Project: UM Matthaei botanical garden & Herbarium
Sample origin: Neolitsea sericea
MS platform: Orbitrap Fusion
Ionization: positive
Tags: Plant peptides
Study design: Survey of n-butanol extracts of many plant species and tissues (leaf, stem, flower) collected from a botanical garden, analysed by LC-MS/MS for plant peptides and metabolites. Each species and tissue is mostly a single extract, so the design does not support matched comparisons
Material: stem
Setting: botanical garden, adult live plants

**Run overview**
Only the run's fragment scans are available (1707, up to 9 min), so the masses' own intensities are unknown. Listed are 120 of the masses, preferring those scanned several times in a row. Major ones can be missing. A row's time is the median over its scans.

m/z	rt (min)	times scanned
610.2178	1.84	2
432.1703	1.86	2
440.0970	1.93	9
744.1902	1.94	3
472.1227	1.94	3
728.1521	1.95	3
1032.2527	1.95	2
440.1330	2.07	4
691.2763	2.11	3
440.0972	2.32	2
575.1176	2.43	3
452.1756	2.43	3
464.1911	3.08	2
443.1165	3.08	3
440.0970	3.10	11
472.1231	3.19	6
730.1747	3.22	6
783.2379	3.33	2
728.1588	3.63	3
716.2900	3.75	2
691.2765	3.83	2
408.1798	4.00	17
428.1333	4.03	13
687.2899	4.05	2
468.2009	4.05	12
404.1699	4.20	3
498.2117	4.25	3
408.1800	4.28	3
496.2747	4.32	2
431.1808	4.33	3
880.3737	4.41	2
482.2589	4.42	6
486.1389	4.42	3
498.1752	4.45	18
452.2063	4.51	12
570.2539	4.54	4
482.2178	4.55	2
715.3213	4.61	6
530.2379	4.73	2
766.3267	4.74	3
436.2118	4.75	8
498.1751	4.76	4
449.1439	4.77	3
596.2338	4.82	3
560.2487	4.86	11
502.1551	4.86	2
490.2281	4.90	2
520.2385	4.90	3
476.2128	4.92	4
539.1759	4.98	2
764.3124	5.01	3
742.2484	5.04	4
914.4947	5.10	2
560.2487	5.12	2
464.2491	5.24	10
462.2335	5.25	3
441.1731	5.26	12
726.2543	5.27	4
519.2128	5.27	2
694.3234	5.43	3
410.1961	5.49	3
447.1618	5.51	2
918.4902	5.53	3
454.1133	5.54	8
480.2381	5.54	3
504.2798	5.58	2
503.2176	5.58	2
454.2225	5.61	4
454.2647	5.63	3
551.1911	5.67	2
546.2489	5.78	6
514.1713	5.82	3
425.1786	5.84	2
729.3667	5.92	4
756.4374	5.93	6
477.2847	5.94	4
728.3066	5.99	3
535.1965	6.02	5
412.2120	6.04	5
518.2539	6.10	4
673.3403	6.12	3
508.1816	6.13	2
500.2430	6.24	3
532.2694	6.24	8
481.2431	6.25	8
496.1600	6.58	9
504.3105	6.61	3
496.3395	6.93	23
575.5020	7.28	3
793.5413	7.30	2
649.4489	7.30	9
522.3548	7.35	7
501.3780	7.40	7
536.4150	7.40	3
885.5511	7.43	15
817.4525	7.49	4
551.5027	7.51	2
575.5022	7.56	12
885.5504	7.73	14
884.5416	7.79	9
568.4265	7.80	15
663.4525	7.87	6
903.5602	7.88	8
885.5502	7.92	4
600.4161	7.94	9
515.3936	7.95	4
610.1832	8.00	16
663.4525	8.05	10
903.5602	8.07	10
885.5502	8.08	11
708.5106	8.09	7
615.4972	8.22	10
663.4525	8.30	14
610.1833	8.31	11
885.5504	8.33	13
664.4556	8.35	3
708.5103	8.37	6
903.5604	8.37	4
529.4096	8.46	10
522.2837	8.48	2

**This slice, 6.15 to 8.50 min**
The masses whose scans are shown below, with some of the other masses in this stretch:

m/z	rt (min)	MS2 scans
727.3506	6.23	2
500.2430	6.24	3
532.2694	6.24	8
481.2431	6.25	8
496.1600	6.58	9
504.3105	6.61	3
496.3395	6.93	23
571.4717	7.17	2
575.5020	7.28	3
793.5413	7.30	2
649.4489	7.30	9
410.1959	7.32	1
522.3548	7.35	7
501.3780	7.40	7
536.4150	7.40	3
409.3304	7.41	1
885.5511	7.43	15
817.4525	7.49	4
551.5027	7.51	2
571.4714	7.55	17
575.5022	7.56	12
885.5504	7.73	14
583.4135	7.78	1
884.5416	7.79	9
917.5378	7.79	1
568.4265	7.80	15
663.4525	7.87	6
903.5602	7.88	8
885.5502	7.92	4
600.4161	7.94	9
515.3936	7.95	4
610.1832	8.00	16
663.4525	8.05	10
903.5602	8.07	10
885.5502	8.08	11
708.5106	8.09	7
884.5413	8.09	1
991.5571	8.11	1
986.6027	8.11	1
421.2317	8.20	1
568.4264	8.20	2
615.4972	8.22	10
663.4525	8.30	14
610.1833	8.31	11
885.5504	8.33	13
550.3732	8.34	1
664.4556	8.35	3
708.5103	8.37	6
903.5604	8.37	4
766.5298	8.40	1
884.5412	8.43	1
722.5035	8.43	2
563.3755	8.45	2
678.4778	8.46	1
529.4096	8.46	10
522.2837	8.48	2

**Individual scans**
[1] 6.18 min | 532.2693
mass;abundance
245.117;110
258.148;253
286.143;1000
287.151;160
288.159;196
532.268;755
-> Ranked ion formulas (unconfirmed): C32H38NO6+, score 0.58. Assuming C32H38NO6+: peaks explained: 288.159 C17H22NO3+, 286.143 C17H20NO3+, 258.148 C16H20NO2+, 245.117 C15H17O3+. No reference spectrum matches.

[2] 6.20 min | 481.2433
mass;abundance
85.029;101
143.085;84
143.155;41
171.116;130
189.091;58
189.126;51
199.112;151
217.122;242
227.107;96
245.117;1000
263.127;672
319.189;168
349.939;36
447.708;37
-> Best ion formula, uncertain: C25H37O9+.
Annotated peaks: 85.029 C4H5O2+; 143.085 C11H11+; 171.116 C13H15+; 189.091 C12H13O2+; 199.112 C14H15O+; 217.122 C14H17O2+; 227.107 C15H15O2+; 245.117 C15H17O3+; 263.127 C15H19O4+; 319.189 C19H27O4+

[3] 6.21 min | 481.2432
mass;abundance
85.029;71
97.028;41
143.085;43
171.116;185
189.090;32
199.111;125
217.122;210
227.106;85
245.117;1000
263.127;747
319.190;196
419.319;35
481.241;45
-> Best ion formula, uncertain: C25H37O9+.
Annotated peaks: 85.029 C4H5O2+; 97.028 C5H5O2+; 143.085 C11H11+; 171.116 C13H15+; 199.111 C14H15O+; 217.122 C14H17O2+; 227.106 C15H15O2+; 245.117 C15H17O3+; 263.127 C15H19O4+; 319.190 C19H27O4+; 481.241 precursor

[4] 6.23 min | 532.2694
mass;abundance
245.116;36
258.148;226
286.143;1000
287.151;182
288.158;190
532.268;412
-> Ranked ion formulas (unconfirmed): C32H38NO6+, score 0.66. Assuming C32H38NO6+: peaks explained: 288.158 C17H22NO3+, 286.143 C17H20NO3+, 258.148 C16H20NO2+. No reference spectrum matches.

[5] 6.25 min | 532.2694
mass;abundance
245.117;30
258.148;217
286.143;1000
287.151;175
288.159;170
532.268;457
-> Ranked ion formulas (unconfirmed): C32H38NO6+, score 0.73. Top candidate: [M+H]+ of C32H37NO6. Assuming C32H38NO6+: fragments: 288.159 C17H22NO3+, 286.143 C17H20NO3+, 258.148 C16H20NO2+. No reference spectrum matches.

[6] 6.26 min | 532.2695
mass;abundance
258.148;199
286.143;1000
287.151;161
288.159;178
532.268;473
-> Ranked ion formulas (unconfirmed): C32H38NO6+, score 0.73. Top candidate: [M+H]+ of C32H37NO6. Assuming C32H38NO6+: fragment formulas: 288.159 C17H22NO3+, 286.143 C17H20NO3+, 258.148 C16H20NO2+. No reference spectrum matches.

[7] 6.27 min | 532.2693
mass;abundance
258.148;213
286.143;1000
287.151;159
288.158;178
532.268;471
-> Ranked ion formulas (unconfirmed): C32H38NO6+, score 0.70. Assuming C32H38NO6+: fragment formulas: 288.158 C17H22NO3+, 286.143 C17H20NO3+, 258.148 C16H20NO2+. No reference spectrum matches.

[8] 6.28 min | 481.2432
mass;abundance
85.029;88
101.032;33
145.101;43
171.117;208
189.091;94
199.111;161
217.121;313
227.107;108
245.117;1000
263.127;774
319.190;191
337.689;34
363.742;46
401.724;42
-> Best ion formula, uncertain: C25H37O9+.
Annotated peaks: 85.029 C4H5O2+; 145.101 C11H13+; 171.117 C13H15+; 189.091 C12H13O2+; 199.111 C14H15O+; 217.121 C14H17O2+; 227.107 C15H15O2+; 245.117 C15H17O3+; 263.127 C15H19O4+; 319.190 C19H27O4+

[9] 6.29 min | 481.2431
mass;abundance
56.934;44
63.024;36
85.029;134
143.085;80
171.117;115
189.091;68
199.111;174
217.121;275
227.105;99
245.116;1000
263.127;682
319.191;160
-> Best ion formula, uncertain: C25H37O9+.
Annotated peaks: 85.029 C4H5O2+; 143.085 C11H11+; 171.117 C13H15+; 189.091 C12H13O2+; 199.111 C14H15O+; 245.116 C15H17O3+; 263.127 C15H19O4+; 319.191 C19H27O4+

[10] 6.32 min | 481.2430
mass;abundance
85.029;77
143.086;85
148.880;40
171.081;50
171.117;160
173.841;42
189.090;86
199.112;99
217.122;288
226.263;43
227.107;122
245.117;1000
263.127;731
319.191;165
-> Best ion formula, uncertain: C25H37O9+.
Annotated peaks: 85.029 C4H5O2+; 143.086 C11H11+; 171.081 C12H11O+; 171.117 C13H15+; 189.090 C12H13O2+; 199.112 C14H15O+; 217.122 C14H17O2+; 227.107 C15H15O2+; 245.117 C15H17O3+; 263.127 C15H19O4+; 319.191 C19H27O4+

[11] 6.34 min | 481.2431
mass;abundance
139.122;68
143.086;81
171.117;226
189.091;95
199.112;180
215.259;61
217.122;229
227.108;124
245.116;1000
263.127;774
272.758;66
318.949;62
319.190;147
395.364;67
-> Best ion formula, uncertain: C25H37O9+.
Annotated peaks: 143.086 C11H11+; 171.117 C13H15+; 189.091 C12H13O2+; 199.112 C14H15O+; 217.122 C14H17O2+; 245.116 C15H17O3+; 263.127 C15H19O4+; 319.190 C19H27O4+

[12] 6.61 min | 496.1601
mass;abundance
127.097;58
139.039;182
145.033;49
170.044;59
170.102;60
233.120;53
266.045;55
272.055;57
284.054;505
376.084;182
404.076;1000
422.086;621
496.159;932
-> Fragments with one fitting formula: 139.039 C7H7O3+, 127.097 C5H11N4+. No confident formula. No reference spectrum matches.

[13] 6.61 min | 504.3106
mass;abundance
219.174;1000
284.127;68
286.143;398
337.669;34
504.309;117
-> Ranked ion formulas (unconfirmed): C32H42NO4+, score 0.77. Top candidate: [M+H]+ of C32H41NO4. Assuming C32H42NO4+: assigned product ions: 286.143 C17H20NO3+, 284.127 C17H18NO3+, 219.174 C15H23O+. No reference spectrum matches.

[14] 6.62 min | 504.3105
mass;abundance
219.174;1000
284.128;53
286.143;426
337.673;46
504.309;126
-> Ranked ion formulas (unconfirmed): C32H42NO4+, score 0.63. Assuming C32H42NO4+: fragment formulas: 286.143 C17H20NO3+, 284.128 C17H18NO3+, 219.174 C15H23O+. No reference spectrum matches.

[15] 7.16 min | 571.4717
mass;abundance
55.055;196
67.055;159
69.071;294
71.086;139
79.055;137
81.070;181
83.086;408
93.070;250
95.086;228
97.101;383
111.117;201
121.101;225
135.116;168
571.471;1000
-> Best ion formula, uncertain: C37H63O4+.
Annotated peaks: 55.055 C4H7+; 67.055 C5H7+; 69.071 C5H9+; 71.086 C5H11+; 79.055 C6H7+; 81.070 C6H9+; 83.086 C6H11+; 93.070 C7H9+; 95.086 C7H11+; 97.101 C7H13+; 111.117 C8H15+; 121.101 C9H13+; 135.116 C10H15+; 571.471 precursor

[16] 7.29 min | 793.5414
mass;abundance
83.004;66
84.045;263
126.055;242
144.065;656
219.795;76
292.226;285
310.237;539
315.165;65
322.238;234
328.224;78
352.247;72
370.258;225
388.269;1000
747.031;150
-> Fragments with one fitting formula: 144.065 C6H10NO3+, 126.055 C6H8NO2+, 84.045 C4H6NO+. No confident formula. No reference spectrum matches.

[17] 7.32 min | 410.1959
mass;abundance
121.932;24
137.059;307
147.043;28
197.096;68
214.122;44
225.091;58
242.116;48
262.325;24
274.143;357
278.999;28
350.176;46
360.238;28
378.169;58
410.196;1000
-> Best ion formula, uncertain: C24H28NO5+.
Annotated peaks: 137.059 C8H9O2+; 147.043 C9H7O2+; 197.096 C14H13O+; 214.122 C14H16NO+; 225.091 C15H13O2+; 242.116 C15H16NO2+; 274.143 C16H20NO3+; 350.176 C22H24NO3+ loss of C2H4O2; 378.169 C23H24NO4+ loss of CH4O; 410.196 precursor

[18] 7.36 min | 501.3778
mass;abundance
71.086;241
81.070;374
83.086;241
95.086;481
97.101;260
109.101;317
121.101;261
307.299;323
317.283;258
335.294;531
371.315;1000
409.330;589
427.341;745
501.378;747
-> Precursor ion composition C28H53O7+; no structure assigned.
Annotated peaks: 71.086 C5H11+; 81.070 C6H9+; 83.086 C6H11+; 95.086 C7H11+; 97.101 C7H13+; 109.101 C8H13+; 121.101 C9H13+; 307.299 C21H39O+; 335.294 C22H39O2+; 371.315 C22H43O4+; 409.330 C25H45O4+ loss of C3H8O3; 427.341 C25H47O5+ loss of C3H6O2; 501.378 precursor

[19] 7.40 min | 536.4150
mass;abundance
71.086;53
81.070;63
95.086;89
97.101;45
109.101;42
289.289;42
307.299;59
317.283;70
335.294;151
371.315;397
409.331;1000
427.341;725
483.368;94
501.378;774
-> C28H58NO8+; most likely C28H54O8 as [M+NH4]+. No structure assigned. Class: Glycerolipids.
Annotated peaks: 71.086 C5H11+; 81.070 C6H9+; 95.086 C7H11+; 97.101 C7H13+; 109.101 C8H13+; 289.289 C21H37+; 371.315 C22H43O4+; 409.331 C25H45O4+; 427.341 C25H47O5+; 483.368 C28H51O6+ loss of 2 H2O + NH3; 501.378 C28H53O7+ loss of H2O + NH3
Structure candidates for C28H54O8 [M+NH4]+, most likely first: O=C(CCCCCCCCCCCCCCCCCCCCC(=O)OCC(O)CO)OCC(O)CO (in silico): 0.15; O=C(CCCCCCCCCCCCCCCCCCCCC(=O)OC(CO)CO)OC(CO)CO (in silico): 0.05; CC(C)CCCCCCCCCCCCCCCC(CC(=O)OCC(O)CO)C(=O)OCC(O)CO: 0.05; none of these: 0.75

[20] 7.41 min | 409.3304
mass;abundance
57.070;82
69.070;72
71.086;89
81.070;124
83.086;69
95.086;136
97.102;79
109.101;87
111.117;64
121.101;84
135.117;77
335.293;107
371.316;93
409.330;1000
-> Best ion formula, uncertain: C25H45O4+.
Annotated peaks: 57.070 C4H9+; 69.070 C5H9+; 71.086 C5H11+; 81.070 C6H9+; 83.086 C6H11+; 95.086 C7H11+; 97.102 C7H13+; 109.101 C8H13+; 111.117 C8H15+; 121.101 C9H13+; 135.117 C10H15+; 335.293 C22H39O2+ loss of C3H6O2; 371.316 C22H43O4+ loss of C3H2; 409.330 precursor

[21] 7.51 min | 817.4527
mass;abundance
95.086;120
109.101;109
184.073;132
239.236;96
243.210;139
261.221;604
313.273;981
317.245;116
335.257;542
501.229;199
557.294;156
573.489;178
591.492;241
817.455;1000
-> Fragments with one fitting formula: 109.101 C8H13+, 95.086 C7H11+. No confident formula. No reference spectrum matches.

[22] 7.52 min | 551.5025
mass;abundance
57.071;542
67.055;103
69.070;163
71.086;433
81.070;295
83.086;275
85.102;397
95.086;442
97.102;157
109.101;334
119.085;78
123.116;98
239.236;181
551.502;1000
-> Best ion formula, uncertain: C35H67O4+.
Annotated peaks: 57.071 C4H9+; 67.055 C5H7+; 69.070 C5H9+; 71.086 C5H11+; 81.070 C6H9+; 83.086 C6H11+; 85.102 C6H13+; 95.086 C7H11+; 97.102 C7H13+; 109.101 C8H13+; 119.085 C9H11+; 123.116 C9H15+; 239.236 C16H31O+; 551.502 precursor

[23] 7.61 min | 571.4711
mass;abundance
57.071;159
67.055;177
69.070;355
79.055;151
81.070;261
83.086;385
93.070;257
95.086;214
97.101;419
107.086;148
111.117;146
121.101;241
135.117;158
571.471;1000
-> Best ion formula, uncertain: C37H63O4+.
Annotated peaks: 57.071 C4H9+; 67.055 C5H7+; 69.070 C5H9+; 79.055 C6H7+; 81.070 C6H9+; 83.086 C6H11+; 93.070 C7H9+; 95.086 C7H11+; 97.101 C7H13+; 107.086 C8H11+; 111.117 C8H15+; 121.101 C9H13+; 135.117 C10H15+; 571.471 precursor

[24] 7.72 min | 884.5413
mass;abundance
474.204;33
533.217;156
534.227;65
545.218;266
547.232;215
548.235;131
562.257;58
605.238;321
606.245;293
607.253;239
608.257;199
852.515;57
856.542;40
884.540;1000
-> Best ion formula, uncertain: C55H71N4O6+. The selected precursor is its M+1 isotope peak.

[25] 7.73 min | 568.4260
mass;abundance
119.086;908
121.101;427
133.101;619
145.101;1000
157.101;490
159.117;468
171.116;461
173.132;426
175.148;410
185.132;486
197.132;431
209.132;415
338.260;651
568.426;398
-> Fragments with one fitting formula: 173.132 C13H17+, 171.116 C13H15+, 159.117 C12H15+, 157.101 C12H13+, 145.101 C11H13+, 133.101 C10H13+, 121.101 C9H13+, 119.086 C9H11+. Ranked ion formulas (unconfirmed): C38H54N3O+, score 0.28. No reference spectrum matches.

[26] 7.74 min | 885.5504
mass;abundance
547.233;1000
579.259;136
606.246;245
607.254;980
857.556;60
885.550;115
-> Tentatively Pheophytin-b, C=Cc1c(C)c2cc3nc(c4c5[nH]c(cc6nc(cc1[nH]2)C(C=O)=C6CC)c(C)c5C(=O)C4C(=O)OC)C(CCC(=O)OCC=C(C)CCCC(C)CCCC(C)CCCC(C)C)C3C or a related isomer (C55H72N4O6, [M+H]+). Class: Tetrapyrroles and derivatives.
Annotated peaks: 547.233 C33H31N4O4+; 579.259 C34H35N4O5+; 606.246 C35H34N4O6+•; 607.254 C35H35N4O6+; 857.556 C54H73N4O5+ loss of CO; 885.550 precursor

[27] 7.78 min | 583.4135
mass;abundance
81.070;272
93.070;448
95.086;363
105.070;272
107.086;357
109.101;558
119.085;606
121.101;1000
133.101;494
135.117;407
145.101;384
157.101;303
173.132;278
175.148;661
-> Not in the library, but it fragments like Astaxanthin (CC(C=CC=C(C)C=CC1C(C)C(=O)C(=O)CC1(C)C)=CC=CC=C(C)C=CC=C(C)C=CC1C(C)C(=O)C(=O)CC1(C)C) offset by -13.9793 = +H2 -O. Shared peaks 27, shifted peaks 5. Formula C40H54O3, [M+H]+. The link is tentative.
Annotated peaks: 81.070 C6H9+; 93.070 C7H9+; 95.086 C7H11+; 105.070 C8H9+; 107.086 C8H11+; 109.101 C8H13+; 119.085 C9H11+; 121.101 C9H13+; 133.101 C10H13+; 135.117 C10H15+; 145.101 C11H13+; 157.101 C12H13+; 173.132 C13H17+; 175.148 C13H19+

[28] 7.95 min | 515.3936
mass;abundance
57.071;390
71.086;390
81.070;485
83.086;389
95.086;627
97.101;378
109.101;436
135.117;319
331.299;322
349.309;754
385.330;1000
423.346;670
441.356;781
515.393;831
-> Best ion formula, uncertain: C29H55O7+.
Annotated peaks: 57.071 C4H9+; 71.086 C5H11+; 81.070 C6H9+; 83.086 C6H11+; 95.086 C7H11+; 97.101 C7H13+; 109.101 C8H13+; 135.117 C10H15+; 349.309 C23H41O2+; 385.330 C23H45O4+; 423.346 C26H47O4+ loss of C3H8O3; 441.356 C26H49O5+ loss of C3H6O2; 515.393 precursor

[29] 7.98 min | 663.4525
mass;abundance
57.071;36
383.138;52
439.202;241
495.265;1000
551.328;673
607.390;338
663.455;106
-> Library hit: Tris(2,4-di-tert-butylphenyl)phosphate; C42H63O4P; [M+H]+; CC(C)(C)c1ccc(OP(=O)(Oc2ccc(C(C)(C)C)cc2C(C)(C)C)Oc2ccc(C(C)(C)C)cc2C(C)(C)C)c(C(C)(C)C)c1. Belongs to Organic acids and derivatives > Organic phosphoric acids and derivatives.
Annotated peaks: 439.202 C26H32O4P+; 495.265 C30H40O4P+; 551.328 C34H48O4P+; 607.390 C38H56O4P+ loss of C4H8; 663.455 precursor

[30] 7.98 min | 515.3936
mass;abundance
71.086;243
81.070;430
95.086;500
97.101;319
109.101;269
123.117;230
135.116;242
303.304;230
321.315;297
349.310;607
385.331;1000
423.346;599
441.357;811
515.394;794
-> Formula C29H54O7 ([M+H]+), rings plus double bonds: 3. No structure assigned.
Annotated peaks: 71.086 C5H11+; 81.070 C6H9+; 95.086 C7H11+; 97.101 C7H13+; 109.101 C8H13+; 123.117 C9H15+; 135.116 C10H15+; 303.304 C22H39+; 321.315 C22H41O+; 349.310 C23H41O2+; 385.331 C23H45O4+; 423.346 C26H47O4+ loss of C3H8O3; 441.357 C26H49O5+ loss of C3H6O2; 515.394 precursor

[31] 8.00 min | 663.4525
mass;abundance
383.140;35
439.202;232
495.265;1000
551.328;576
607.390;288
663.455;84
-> Putatively Tris(2,4-di-tert-butylphenyl)phosphate (C42H63O4P, [M+H]+): CC(C)(C)c1ccc(OP(=O)(Oc2ccc(C(C)(C)C)cc2C(C)(C)C)Oc2ccc(C(C)(C)C)cc2C(C)(C)C)c(C(C)(C)C)c1. (Organic acids and derivatives / Organic phosphoric acids and derivatives).
Annotated peaks: 383.140 C22H24O4P+; 439.202 C26H32O4P+; 495.265 C30H40O4P+; 551.328 C34H48O4P+; 607.390 C38H56O4P+ loss of C4H8; 663.455 precursor

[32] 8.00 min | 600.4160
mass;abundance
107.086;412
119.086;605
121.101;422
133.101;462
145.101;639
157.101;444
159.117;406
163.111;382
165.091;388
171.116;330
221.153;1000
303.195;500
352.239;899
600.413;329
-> Fragments with one fitting formula: 171.116 C13H15+, 159.117 C12H15+, 157.101 C12H13+, 145.101 C11H13+, 133.101 C10H13+, 121.101 C9H13+, 119.086 C9H11+, 107.086 C8H11+. Ranked ion formulas (unconfirmed): C36H59NO4P+, score 0.08. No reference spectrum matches.

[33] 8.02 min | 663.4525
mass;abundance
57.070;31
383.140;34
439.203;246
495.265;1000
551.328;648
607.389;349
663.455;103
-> Tris(2,4-di-tert-butylphenyl)phosphate, C42H63O4P, [M+H]+, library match (level 2). SMILES CC(C)(C)c1cc(C(C)(C)C)ccc1OP(=O)(Oc1ccc(C(C)(C)C)cc1C(C)(C)C)Oc1ccc(C(C)(C)C)cc1C(C)(C)C. Compound class: Organic acids and derivatives / Organic phosphoric acids and derivatives.
Annotated peaks: 383.140 C22H24O4P+; 439.203 C26H32O4P+; 495.265 C30H40O4P+; 551.328 C34H48O4P+; 607.389 C38H56O4P+ loss of C4H8; 663.455 precursor

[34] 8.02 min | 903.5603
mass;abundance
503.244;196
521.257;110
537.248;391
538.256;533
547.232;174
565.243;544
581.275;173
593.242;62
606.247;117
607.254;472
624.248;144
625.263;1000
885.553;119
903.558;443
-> Tentatively C=Cc1c(C)c2cc3nc(c4c5nc(cc6[nH]c(cc1[nH]2)c(C)c6CC)C(C)=C5C(=O)OC4(O)C(=O)OC)C(CCC(=O)OCC=C(C)CCCC(C)CCCC(C)CCCC(C)C)C3C or a related isomer (C55H74N4O7, [M+H]+). Class: Tetrapyrroles and derivatives.
Annotated peaks: 503.244 C32H31N4O2+; 521.257 C34H35NO4+•; 537.248 C32H33N4O4+; 547.232 C33H31N4O4+; 565.243 C33H33N4O5+; 581.275 C34H37N4O5+; 606.247 C37H36NO7+; 607.254 C35H35N4O6+; 625.263 C35H37N4O7+; 885.553 C55H73N4O6+ loss of H2O; 903.558 precursor

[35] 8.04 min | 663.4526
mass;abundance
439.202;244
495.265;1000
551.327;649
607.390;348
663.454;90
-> C42H63O4P, seen as [M+H]+. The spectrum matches Tris(2,4-di-tert-butylphenyl)phosphate, CC(C)(C)c1ccc(OP(=O)(Oc2ccc(C(C)(C)C)cc2C(C)(C)C)Oc2ccc(C(C)(C)C)cc2C(C)(C)C)c(C(C)(C)C)c1 (MSI level 2). Belongs to Organic acids and derivatives > Organic phosphoric acids and derivatives.
Annotated peaks: 439.202 C26H32O4P+; 495.265 C30H40O4P+; 551.327 C34H48O4P+; 607.390 C38H56O4P+ loss of C4H8; 663.454 precursor

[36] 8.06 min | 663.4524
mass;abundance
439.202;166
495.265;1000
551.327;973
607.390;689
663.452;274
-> C42H63O4P, seen as [M+H]+. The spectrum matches Tris(2,4-di-tert-butylphenyl)phosphate, CC(C)(C)c1ccc(OP(=O)(Oc2ccc(C(C)(C)C)cc2C(C)(C)C)Oc2ccc(C(C)(C)C)cc2C(C)(C)C)c(C(C)(C)C)c1 (MSI level 2). Class: Organic acids and derivatives / Organic phosphoric acids and derivatives.
Annotated peaks: 439.202 C26H32O4P+; 495.265 C30H40O4P+; 551.327 C34H48O4P+; 607.390 C38H56O4P+ loss of C4H8; 663.452 precursor

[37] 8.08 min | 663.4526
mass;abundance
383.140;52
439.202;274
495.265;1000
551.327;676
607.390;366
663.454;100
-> C42H63O4P, seen as [M+H]+. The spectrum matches Tris(2,4-di-tert-butylphenyl)phosphate, CC(C)(C)c1ccc(OP(=O)(Oc2ccc(C(C)(C)C)cc2C(C)(C)C)Oc2ccc(C(C)(C)C)cc2C(C)(C)C)c(C(C)(C)C)c1 (MSI level 2). Compound class: Organic phosphoric acids and derivatives.
Annotated peaks: 383.140 C22H24O4P+; 439.202 C26H32O4P+; 495.265 C30H40O4P+; 551.327 C34H48O4P+; 607.390 C38H56O4P+ loss of C4H8; 663.454 precursor

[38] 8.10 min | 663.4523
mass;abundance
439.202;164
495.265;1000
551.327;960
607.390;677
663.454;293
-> Tris(2,4-di-tert-butylphenyl)phosphate, C42H63O4P, [M+H]+, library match (level 2). SMILES CC(C)(C)c1ccc(OP(=O)(Oc2ccc(C(C)(C)C)cc2C(C)(C)C)Oc2ccc(C(C)(C)C)cc2C(C)(C)C)c(C(C)(C)C)c1.
Annotated peaks: 439.202 C26H32O4P+; 495.265 C30H40O4P+; 551.327 C34H48O4P+; 607.390 C38H56O4P+ loss of C4H8; 663.454 precursor

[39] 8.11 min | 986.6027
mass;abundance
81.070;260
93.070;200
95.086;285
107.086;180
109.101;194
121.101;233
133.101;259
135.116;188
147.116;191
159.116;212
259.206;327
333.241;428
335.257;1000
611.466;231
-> Fragments with one fitting formula: 159.116 C12H15+, 147.116 C11H15+, 135.116 C10H15+, 133.101 C10H13+, 121.101 C9H13+, 109.101 C8H13+, 107.086 C8H11+, 95.086 C7H11+, 93.070 C7H9+, 81.070 C6H9+. No confident formula. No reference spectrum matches.

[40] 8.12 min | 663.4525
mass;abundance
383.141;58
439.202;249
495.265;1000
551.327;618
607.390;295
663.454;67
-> Putatively Tris(2,4-di-tert-butylphenyl)phosphate (C42H63O4P, [M+H]+): CC(C)(C)c1ccc(OP(=O)(Oc2ccc(C(C)(C)C)cc2C(C)(C)C)Oc2ccc(C(C)(C)C)cc2C(C)(C)C)c(C(C)(C)C)c1. Compound class: Organic acids and derivatives > Organic phosphoric acids and derivatives.
Annotated peaks: 383.141 C22H24O4P+; 439.202 C26H32O4P+; 495.265 C30H40O4P+; 551.327 C34H48O4P+; 607.390 C38H56O4P+ loss of C4H8; 663.454 precursor

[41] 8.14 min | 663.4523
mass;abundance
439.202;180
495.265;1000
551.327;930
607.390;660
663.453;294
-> Level 2: Tris(2,4-di-tert-butylphenyl)phosphate | C42H63O4P | [M+H]+ | CC(C)(C)c1ccc(OP(=O)(Oc2ccc(C(C)(C)C)cc2C(C)(C)C)Oc2ccc(C(C)(C)C)cc2C(C)(C)C)c(C(C)(C)C)c1. (Organic acids and derivatives > Organic phosphoric acids and derivatives).
Annotated peaks: 439.202 C26H32O4P+; 495.265 C30H40O4P+; 551.327 C34H48O4P+; 607.390 C38H56O4P+ loss of C4H8; 663.453 precursor

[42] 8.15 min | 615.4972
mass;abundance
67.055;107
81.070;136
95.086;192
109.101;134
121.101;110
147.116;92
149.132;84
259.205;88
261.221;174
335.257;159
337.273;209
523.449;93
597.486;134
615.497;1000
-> Composition C39H67O5+; not identified further. Class: Glycerolipids.
Annotated peaks: 67.055 C5H7+; 81.070 C6H9+; 95.086 C7H11+; 109.101 C8H13+; 121.101 C9H13+; 147.116 C11H15+; 149.132 C11H17+; 259.205 C18H27O+; 261.221 C18H29O+; 335.257 C21H35O3+; 337.273 C21H37O3+; 523.449 C36H59O2+ loss of C3H8O3; 597.486 C39H65O4+ loss of H2O; 615.497 precursor

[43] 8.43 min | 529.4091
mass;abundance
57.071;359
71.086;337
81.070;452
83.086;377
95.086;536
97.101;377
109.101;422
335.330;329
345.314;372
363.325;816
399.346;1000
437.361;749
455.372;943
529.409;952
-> Best ion formula, uncertain: C30H57O7+.
Annotated peaks: 57.071 C4H9+; 71.086 C5H11+; 81.070 C6H9+; 83.086 C6H11+; 95.086 C7H11+; 97.101 C7H13+; 109.101 C8H13+; 335.330 C23H43O+; 363.325 C24H43O2+; 399.346 C24H47O4+; 437.361 C27H49O4+ loss of C3H8O3; 455.372 C27H51O5+ loss of C3H6O2; 529.409 precursor

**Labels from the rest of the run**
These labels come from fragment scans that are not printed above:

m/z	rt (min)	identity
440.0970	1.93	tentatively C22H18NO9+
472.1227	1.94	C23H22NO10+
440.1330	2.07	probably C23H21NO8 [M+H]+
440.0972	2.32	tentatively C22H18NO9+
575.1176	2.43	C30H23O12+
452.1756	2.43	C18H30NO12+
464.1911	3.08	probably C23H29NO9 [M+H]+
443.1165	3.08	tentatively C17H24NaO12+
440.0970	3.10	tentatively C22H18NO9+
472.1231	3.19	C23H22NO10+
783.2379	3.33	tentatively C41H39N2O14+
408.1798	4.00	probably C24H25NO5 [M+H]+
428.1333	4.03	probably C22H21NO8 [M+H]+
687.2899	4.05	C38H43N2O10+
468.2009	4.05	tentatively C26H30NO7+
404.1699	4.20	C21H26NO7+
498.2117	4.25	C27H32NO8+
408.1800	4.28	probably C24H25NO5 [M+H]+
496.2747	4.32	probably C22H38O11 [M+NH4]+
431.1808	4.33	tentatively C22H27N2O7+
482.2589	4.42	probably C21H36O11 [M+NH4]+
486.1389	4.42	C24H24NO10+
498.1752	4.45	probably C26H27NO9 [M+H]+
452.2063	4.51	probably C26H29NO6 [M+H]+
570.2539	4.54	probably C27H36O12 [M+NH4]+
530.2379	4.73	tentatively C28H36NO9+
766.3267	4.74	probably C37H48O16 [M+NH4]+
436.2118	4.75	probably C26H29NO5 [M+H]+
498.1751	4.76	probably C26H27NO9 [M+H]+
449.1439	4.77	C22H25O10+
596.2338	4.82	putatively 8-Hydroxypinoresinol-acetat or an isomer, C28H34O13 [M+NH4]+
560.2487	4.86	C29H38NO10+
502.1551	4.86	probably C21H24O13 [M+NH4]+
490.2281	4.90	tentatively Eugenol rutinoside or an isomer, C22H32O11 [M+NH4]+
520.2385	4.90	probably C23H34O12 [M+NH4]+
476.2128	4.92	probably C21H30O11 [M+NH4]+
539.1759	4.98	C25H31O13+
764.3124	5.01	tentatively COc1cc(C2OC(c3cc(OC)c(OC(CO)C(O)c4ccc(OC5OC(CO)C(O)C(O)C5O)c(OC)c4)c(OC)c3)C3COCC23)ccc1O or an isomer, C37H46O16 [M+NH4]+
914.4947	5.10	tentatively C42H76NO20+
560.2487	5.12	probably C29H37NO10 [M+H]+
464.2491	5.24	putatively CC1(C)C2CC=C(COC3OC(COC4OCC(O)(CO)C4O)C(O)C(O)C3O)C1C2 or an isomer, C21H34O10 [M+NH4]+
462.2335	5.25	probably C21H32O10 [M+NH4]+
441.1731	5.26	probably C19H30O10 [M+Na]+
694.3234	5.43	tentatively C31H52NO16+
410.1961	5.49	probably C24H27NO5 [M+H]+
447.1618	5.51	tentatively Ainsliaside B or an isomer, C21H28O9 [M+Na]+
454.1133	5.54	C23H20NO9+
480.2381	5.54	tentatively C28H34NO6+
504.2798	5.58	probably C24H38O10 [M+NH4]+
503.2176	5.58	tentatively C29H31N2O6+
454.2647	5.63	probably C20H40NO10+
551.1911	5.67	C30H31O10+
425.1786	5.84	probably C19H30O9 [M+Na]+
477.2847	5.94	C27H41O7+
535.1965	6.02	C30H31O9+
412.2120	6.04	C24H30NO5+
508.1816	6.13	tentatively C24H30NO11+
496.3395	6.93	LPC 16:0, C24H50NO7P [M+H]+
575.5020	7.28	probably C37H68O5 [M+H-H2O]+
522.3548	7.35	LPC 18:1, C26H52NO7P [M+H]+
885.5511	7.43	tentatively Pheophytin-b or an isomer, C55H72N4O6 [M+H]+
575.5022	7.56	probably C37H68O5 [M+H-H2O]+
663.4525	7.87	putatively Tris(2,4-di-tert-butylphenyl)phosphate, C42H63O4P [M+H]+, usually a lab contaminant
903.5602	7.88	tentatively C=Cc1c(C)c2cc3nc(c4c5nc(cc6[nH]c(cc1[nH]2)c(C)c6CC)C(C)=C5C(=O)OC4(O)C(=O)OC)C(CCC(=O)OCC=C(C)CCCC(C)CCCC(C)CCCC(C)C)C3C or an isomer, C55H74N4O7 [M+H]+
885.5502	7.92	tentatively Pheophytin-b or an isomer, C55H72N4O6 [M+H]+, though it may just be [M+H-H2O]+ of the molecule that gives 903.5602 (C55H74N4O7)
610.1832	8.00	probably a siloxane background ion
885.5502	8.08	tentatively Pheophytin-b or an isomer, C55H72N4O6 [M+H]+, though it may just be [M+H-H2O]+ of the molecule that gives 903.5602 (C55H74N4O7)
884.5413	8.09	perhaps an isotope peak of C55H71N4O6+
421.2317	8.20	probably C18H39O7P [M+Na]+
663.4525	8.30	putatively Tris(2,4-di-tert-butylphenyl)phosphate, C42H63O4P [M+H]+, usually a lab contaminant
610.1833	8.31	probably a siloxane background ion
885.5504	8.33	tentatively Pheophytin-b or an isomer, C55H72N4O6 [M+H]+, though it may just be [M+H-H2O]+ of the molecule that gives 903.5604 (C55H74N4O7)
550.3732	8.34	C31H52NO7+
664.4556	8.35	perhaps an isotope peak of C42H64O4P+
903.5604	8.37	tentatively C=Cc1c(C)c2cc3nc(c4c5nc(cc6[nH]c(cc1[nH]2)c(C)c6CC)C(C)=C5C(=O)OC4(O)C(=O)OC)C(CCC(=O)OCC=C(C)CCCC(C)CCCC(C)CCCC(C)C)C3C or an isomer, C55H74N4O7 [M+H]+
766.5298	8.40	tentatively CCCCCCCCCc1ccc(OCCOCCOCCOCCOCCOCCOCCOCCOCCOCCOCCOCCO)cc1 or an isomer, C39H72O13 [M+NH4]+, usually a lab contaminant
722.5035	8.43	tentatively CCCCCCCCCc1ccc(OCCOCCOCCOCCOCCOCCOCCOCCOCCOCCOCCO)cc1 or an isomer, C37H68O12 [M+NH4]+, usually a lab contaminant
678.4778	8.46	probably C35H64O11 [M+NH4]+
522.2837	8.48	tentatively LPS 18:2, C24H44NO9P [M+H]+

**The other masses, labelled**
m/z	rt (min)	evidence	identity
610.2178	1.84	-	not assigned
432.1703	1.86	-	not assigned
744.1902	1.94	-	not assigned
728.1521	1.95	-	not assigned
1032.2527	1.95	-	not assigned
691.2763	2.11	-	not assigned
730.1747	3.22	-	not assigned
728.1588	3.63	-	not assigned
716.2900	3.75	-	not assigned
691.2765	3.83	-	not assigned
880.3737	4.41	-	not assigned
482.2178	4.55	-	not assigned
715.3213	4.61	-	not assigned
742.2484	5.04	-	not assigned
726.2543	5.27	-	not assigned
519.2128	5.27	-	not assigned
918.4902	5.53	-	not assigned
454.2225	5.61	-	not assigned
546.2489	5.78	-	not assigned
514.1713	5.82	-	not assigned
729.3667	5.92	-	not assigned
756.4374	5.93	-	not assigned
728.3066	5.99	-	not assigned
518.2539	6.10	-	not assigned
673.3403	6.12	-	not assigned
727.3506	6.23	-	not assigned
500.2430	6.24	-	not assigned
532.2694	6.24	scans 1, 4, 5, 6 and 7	not assigned
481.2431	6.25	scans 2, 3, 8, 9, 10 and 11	tentatively C25H37O9+
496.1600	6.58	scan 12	not assigned
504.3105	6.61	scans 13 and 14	not assigned
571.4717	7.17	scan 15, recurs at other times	tentatively C37H63O4+ (perhaps background, or a peak's tail)
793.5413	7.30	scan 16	not assigned
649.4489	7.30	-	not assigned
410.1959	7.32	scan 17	tentatively C24H28NO5+
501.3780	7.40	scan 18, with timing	probably [M+H-H2O]+ of the molecule that gives 536.4150 (C28H54O8)
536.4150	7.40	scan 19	probably C28H54O8 [M+NH4]+
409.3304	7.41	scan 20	tentatively C25H45O4+
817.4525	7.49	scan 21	not assigned
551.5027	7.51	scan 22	tentatively C35H67O4+
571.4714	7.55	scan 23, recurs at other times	tentatively C37H63O4+ (perhaps background, or a peak's tail)
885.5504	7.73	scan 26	tentatively Pheophytin-b or an isomer, C55H72N4O6 [M+H]+
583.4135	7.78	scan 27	probably C40H54O3 [M+H]+
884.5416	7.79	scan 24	perhaps an isotope peak of C55H71N4O6+
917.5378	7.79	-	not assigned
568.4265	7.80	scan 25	not assigned
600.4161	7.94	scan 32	not assigned
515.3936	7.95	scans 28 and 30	probably C29H54O7 [M+H]+
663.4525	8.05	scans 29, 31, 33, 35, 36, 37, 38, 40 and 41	putatively Tris(2,4-di-tert-butylphenyl)phosphate, C42H63O4P [M+H]+, usually a lab contaminant
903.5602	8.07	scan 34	tentatively C=Cc1c(C)c2cc3nc(c4c5nc(cc6[nH]c(cc1[nH]2)c(C)c6CC)C(C)=C5C(=O)OC4(O)C(=O)OC)C(CCC(=O)OCC=C(C)CCCC(C)CCCC(C)CCCC(C)C)C3C or an isomer, C55H74N4O7 [M+H]+
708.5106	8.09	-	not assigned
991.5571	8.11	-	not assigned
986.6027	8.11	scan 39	not assigned
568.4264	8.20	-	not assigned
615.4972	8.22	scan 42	C39H67O5+
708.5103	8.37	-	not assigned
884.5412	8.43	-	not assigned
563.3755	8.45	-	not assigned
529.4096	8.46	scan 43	tentatively C30H57O7+

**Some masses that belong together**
- At 7.40 min, 2 masses probably come from one molecule, C28H54O8: 536.4150 [M+NH4]+ and 501.3780 [M+H-H2O]+.